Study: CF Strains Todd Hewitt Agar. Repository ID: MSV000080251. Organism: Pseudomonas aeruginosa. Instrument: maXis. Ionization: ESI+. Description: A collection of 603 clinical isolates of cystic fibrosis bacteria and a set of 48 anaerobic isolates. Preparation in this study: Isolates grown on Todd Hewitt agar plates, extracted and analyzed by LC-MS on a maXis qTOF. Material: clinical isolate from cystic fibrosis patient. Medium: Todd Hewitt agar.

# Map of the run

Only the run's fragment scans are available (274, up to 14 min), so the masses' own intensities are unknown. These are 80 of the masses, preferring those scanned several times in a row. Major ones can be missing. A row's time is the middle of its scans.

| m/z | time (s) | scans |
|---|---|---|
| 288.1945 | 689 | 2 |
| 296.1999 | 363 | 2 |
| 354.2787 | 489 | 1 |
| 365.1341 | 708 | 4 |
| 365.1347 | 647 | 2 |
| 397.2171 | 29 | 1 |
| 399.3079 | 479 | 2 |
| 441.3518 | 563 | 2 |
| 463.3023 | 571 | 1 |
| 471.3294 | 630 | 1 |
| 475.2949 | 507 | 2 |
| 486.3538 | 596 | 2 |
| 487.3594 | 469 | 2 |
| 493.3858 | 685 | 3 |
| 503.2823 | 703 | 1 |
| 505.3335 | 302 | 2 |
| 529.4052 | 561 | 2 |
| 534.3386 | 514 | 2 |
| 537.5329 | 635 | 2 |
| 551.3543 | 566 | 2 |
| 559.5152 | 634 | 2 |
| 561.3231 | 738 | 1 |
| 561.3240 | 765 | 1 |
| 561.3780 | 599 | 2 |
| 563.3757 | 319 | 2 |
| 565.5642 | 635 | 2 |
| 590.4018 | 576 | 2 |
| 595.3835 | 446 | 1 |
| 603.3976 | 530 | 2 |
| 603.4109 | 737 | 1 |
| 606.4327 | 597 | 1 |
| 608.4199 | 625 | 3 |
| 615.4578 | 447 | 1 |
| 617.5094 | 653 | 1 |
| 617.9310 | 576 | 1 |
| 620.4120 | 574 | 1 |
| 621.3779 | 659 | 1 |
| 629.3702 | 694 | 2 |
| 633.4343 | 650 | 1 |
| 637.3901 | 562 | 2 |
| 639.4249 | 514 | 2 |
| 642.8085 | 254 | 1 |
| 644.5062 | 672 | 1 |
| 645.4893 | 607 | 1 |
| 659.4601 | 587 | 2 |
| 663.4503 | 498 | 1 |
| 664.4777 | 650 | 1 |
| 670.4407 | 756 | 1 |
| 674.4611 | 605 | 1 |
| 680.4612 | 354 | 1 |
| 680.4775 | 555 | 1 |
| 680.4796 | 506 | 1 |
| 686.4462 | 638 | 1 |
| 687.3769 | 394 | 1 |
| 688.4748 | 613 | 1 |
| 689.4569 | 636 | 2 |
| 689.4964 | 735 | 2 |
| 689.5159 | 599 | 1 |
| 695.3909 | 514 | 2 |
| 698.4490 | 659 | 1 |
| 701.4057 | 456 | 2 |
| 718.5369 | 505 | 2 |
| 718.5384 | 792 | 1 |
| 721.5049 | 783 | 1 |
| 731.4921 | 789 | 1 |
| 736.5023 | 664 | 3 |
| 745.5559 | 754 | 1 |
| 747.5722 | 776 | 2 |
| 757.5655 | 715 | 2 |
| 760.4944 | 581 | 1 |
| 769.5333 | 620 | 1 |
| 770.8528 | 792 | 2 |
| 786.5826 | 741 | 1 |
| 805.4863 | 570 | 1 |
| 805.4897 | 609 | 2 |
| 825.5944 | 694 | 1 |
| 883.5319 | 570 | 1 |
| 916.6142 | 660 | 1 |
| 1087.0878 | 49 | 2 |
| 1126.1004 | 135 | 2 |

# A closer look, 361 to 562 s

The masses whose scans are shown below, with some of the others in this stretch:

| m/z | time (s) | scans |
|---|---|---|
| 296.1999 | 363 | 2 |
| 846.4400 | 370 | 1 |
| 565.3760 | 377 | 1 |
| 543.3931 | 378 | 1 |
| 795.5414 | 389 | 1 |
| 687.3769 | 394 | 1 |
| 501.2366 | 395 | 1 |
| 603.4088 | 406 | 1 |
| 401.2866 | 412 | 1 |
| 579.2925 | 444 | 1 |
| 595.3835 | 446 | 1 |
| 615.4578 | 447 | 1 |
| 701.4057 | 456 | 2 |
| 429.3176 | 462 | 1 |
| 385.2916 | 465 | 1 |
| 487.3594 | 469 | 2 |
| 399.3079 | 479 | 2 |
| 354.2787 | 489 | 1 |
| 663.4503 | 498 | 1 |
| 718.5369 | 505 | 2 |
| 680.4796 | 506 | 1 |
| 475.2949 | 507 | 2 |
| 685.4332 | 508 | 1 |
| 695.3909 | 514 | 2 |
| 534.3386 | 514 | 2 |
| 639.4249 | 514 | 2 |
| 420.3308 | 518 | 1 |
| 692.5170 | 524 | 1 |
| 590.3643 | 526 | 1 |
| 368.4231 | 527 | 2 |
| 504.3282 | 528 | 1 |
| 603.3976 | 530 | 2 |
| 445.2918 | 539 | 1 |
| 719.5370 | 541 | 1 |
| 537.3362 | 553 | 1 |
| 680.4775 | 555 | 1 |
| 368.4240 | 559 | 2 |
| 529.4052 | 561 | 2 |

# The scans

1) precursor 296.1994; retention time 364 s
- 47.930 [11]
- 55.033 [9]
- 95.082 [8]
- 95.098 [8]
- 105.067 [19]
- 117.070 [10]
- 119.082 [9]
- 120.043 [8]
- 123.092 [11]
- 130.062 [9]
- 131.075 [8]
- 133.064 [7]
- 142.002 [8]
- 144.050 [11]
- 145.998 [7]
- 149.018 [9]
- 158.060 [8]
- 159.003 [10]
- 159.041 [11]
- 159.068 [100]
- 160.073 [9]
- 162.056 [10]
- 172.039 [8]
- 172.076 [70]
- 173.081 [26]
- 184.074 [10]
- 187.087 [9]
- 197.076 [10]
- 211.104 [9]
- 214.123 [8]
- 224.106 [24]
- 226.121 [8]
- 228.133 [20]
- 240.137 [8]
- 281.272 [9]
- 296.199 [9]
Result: Best ion formula, uncertain: C20H26NO+. Likely class: Quinolines and derivatives.
Assigned peaks:
  117.070: C9H9+
  120.043: C7H6NO+
  133.064: C9H9O+
  158.060: C10H8NO+
  172.076: C11H10NO+
  214.123: C14H16NO+ (loss of C6H10)
  224.106: C15H14NO+ (loss of C5H12)
  226.121: C15H16NO+ (loss of C5H10)
  240.137: C16H18NO+ (loss of C4H8)
  296.199: C20H26NO+ precursor

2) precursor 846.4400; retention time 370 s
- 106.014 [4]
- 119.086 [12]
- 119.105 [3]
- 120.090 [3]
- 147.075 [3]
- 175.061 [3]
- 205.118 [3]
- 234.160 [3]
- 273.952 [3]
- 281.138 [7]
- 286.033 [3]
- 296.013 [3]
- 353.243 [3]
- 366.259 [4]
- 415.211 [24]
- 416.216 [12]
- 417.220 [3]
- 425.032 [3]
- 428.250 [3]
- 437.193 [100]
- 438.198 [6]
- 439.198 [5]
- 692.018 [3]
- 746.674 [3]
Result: Best ion formula, uncertain: C48H64NO12+. This ion alone may not settle the call.
Assigned peaks:
  119.086: C9H11+
  281.138: C15H21O5+
  415.211: C24H31O6+
  437.193: C26H29O6+

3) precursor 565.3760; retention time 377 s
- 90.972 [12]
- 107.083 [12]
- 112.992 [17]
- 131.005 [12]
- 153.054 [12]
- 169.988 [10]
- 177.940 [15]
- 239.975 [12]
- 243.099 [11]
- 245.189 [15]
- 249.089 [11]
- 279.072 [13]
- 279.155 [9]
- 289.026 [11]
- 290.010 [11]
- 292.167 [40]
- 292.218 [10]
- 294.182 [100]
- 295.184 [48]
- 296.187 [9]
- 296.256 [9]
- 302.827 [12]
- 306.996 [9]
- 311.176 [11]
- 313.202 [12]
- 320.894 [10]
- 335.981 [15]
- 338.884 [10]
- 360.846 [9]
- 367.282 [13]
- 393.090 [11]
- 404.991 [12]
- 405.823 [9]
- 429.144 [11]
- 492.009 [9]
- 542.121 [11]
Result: Composition C36H50N2NaO2+; not identified further. This scan alone may not settle the call.

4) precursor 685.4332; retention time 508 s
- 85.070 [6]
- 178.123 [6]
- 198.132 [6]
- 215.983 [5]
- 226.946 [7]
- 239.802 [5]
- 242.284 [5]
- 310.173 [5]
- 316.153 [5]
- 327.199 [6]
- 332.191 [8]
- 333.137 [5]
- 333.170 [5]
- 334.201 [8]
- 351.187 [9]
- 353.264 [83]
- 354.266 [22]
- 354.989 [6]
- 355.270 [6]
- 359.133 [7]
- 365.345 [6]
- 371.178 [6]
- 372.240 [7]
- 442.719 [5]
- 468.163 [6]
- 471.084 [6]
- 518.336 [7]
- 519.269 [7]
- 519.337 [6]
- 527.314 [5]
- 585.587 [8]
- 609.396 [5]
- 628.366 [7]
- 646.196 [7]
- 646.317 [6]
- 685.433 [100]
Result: Best ion formula, uncertain: C42H63NaO4P+. This ion alone may not settle the call.

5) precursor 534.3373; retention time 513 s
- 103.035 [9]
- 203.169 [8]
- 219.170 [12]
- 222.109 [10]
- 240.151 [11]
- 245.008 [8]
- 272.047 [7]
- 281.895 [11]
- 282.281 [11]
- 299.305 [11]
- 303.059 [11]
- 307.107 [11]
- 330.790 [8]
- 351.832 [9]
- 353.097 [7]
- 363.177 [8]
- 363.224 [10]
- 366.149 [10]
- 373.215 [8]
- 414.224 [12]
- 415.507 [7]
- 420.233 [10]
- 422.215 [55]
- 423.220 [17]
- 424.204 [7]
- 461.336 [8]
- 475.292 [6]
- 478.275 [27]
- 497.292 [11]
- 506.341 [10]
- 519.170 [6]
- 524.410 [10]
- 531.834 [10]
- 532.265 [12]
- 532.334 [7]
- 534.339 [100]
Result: Precursor loses CO to 506.341, C4H8 to 478.275.

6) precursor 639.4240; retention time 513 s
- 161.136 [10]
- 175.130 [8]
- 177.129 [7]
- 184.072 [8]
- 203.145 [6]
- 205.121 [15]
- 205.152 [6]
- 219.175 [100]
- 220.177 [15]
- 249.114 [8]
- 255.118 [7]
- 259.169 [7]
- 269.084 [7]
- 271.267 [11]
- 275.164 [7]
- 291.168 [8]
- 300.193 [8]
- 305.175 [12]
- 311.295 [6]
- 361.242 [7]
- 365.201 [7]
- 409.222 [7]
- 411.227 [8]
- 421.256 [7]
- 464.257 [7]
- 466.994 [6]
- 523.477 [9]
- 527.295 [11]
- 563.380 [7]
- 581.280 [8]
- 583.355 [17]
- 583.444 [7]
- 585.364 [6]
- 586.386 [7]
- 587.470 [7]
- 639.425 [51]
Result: Best ion formula, uncertain: C39H59O7+. This ion alone may not settle the call.
Assigned peaks:
  205.121: C13H17O2+
  219.175: C15H23O+
  255.118: C20H15+
  259.169: C17H23O2+
  275.164: C17H23O3+
  305.175: C18H25O4+
  311.295: C20H39O2+
  409.222: C22H33O7+
  421.256: C24H37O6+
  527.295: C31H43O7+
  639.425: C39H59O7+ precursor

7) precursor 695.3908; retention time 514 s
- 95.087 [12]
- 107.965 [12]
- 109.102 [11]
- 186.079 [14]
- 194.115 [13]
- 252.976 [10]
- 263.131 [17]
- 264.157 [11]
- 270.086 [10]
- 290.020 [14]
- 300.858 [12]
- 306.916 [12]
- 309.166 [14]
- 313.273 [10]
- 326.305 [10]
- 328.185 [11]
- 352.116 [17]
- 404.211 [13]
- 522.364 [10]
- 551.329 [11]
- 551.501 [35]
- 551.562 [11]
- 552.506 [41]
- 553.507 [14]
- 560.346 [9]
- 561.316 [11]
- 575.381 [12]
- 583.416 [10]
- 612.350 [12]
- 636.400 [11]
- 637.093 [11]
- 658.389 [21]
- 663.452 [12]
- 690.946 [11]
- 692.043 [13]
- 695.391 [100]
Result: Best ion formula, uncertain: C39H60KO8+. This ion alone may not settle the call.

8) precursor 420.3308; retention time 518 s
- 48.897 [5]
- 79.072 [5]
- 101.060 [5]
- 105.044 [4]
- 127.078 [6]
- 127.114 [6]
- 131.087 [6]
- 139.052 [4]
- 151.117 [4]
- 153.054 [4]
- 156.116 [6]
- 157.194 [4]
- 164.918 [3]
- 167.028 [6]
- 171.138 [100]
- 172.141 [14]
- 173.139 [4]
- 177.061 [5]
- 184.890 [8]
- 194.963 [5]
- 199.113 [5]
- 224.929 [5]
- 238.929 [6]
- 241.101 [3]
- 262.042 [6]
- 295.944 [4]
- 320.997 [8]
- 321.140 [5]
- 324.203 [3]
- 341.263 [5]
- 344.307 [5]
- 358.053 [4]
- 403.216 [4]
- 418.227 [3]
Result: Best ion formula, uncertain: C22H46NO6+.
Assigned peaks:
  101.060: C5H9O2+
  153.054: C8H9O3+
  157.194: C11H25+
  171.138: C10H19O2+
  199.113: C14H15O+

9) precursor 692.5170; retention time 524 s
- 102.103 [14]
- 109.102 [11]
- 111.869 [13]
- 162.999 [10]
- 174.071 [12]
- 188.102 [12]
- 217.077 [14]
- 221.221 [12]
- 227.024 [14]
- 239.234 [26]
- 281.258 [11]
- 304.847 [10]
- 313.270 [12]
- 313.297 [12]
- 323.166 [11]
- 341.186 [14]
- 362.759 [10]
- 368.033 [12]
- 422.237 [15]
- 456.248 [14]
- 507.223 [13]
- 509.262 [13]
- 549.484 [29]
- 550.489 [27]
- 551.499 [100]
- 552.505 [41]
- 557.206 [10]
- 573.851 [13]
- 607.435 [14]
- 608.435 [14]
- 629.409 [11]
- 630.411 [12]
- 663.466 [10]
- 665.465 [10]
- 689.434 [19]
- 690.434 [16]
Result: Best ion formula, uncertain: C37H75NO8P+. This scan alone may not settle the call.

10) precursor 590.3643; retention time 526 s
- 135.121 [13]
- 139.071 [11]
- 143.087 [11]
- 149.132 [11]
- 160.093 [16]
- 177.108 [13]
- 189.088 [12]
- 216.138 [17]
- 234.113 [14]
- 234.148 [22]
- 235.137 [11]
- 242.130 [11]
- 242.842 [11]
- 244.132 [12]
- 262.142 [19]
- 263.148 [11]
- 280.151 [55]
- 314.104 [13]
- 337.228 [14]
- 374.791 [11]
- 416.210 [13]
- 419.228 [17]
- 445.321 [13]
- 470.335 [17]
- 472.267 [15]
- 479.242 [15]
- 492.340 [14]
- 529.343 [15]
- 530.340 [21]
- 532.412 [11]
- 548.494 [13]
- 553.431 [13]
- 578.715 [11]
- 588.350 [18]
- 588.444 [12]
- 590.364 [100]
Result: Precursor loses C2H4O2 to 530.340. By mass alone: 149.132 C11H17+.

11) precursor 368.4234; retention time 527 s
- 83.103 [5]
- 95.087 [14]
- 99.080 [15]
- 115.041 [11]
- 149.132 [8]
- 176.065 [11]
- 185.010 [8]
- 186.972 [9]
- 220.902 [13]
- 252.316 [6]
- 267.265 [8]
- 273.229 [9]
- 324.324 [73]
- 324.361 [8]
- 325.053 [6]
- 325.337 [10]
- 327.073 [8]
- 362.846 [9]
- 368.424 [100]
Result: Best ion formula, uncertain: C25H54N+. This scan alone may not settle the call.

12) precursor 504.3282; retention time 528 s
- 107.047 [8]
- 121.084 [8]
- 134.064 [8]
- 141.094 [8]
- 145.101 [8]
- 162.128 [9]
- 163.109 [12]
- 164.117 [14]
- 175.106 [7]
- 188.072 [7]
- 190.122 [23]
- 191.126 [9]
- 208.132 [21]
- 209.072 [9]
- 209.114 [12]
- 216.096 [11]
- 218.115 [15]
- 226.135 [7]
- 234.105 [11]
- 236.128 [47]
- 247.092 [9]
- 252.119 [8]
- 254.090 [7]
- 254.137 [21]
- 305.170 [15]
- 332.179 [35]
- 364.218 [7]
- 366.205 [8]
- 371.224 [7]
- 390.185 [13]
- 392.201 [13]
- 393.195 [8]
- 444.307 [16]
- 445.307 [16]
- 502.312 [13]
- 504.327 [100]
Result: Precursor loses C2H4O2 to 444.307. By mass alone: 162.128 C11H16N+, 145.101 C11H13+.

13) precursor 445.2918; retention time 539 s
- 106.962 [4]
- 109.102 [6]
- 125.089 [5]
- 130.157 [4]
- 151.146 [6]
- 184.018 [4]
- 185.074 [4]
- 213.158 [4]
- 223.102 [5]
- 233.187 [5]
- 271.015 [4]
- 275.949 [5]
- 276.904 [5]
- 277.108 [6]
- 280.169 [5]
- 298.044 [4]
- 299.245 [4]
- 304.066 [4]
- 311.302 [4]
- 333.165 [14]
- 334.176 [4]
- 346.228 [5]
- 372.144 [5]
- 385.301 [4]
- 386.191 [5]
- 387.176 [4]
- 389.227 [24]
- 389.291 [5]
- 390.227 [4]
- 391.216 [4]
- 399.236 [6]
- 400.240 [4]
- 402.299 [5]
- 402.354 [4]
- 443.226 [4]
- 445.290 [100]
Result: Best ion formula, uncertain: C25H42NaO5+. This ion alone may not settle the call.

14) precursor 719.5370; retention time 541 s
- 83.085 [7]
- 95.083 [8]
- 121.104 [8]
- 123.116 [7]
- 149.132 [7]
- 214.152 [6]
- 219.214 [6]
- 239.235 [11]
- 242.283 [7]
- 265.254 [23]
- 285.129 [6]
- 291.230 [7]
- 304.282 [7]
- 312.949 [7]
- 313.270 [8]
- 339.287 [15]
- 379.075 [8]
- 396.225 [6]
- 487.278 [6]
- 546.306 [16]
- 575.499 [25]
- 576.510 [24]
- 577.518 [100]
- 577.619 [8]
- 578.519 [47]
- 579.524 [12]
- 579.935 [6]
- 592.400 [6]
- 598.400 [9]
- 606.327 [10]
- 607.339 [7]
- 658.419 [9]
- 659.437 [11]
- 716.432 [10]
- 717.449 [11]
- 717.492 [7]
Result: By mass alone: 149.132 C11H17+, 83.085 C6H11+.

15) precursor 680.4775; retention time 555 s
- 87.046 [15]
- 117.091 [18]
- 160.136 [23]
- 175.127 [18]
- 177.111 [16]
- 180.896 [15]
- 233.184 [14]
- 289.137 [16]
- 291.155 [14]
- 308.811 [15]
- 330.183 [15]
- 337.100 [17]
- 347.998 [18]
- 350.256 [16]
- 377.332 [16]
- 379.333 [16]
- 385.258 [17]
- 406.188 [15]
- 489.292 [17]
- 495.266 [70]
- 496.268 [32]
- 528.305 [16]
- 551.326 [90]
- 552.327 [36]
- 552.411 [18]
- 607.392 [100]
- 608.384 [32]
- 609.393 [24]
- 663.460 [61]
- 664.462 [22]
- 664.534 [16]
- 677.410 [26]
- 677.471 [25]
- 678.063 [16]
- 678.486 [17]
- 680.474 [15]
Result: Best ion formula, uncertain: C42H67NO4P+.

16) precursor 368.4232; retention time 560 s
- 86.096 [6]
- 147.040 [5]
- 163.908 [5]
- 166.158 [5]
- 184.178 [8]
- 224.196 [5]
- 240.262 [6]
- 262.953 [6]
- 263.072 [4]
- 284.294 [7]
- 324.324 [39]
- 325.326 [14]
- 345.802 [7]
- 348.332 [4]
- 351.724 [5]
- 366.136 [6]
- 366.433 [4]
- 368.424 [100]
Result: Best ion formula, uncertain: C25H54N+. This scan alone may not settle the call.

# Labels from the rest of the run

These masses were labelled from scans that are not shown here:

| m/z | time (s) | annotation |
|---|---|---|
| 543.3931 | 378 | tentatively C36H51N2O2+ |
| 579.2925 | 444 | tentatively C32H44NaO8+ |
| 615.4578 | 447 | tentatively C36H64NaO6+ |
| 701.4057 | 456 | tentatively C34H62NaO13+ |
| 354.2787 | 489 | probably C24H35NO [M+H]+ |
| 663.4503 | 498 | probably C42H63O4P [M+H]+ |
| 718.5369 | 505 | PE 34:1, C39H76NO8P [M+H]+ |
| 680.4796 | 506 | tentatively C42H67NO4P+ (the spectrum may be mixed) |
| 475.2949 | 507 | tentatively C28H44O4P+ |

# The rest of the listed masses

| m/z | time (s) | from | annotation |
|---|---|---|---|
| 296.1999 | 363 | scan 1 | tentatively C20H26NO+ |
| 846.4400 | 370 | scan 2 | tentatively C48H64NO12+ |
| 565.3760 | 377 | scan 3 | probably C36H50N2NaO2+ |
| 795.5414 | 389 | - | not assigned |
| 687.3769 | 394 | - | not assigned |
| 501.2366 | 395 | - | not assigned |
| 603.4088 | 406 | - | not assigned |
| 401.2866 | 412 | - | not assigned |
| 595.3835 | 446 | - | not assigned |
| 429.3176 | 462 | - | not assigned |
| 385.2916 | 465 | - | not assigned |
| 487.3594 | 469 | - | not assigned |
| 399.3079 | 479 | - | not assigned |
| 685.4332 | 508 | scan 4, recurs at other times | tentatively C42H63NaO4P+ (perhaps background, or a peak's tail) |
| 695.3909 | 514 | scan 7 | tentatively C39H60KO8+ |
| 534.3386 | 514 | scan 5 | not assigned |
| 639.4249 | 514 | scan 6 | tentatively C39H59O7+ |
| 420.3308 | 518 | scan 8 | tentatively C22H46NO6+ |
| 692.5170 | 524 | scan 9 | tentatively C37H75NO8P+ |
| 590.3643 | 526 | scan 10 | not assigned |
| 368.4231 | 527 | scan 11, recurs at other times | tentatively C25H54N+ (perhaps background, or a peak's tail) |
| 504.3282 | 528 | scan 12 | not assigned |
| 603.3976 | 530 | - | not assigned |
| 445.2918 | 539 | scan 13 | tentatively C25H42NaO5+ |
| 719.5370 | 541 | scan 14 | not assigned |
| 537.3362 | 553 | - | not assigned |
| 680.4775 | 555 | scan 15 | tentatively C42H67NO4P+ |
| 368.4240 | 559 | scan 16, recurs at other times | tentatively C25H54N+ (perhaps background, or a peak's tail) |
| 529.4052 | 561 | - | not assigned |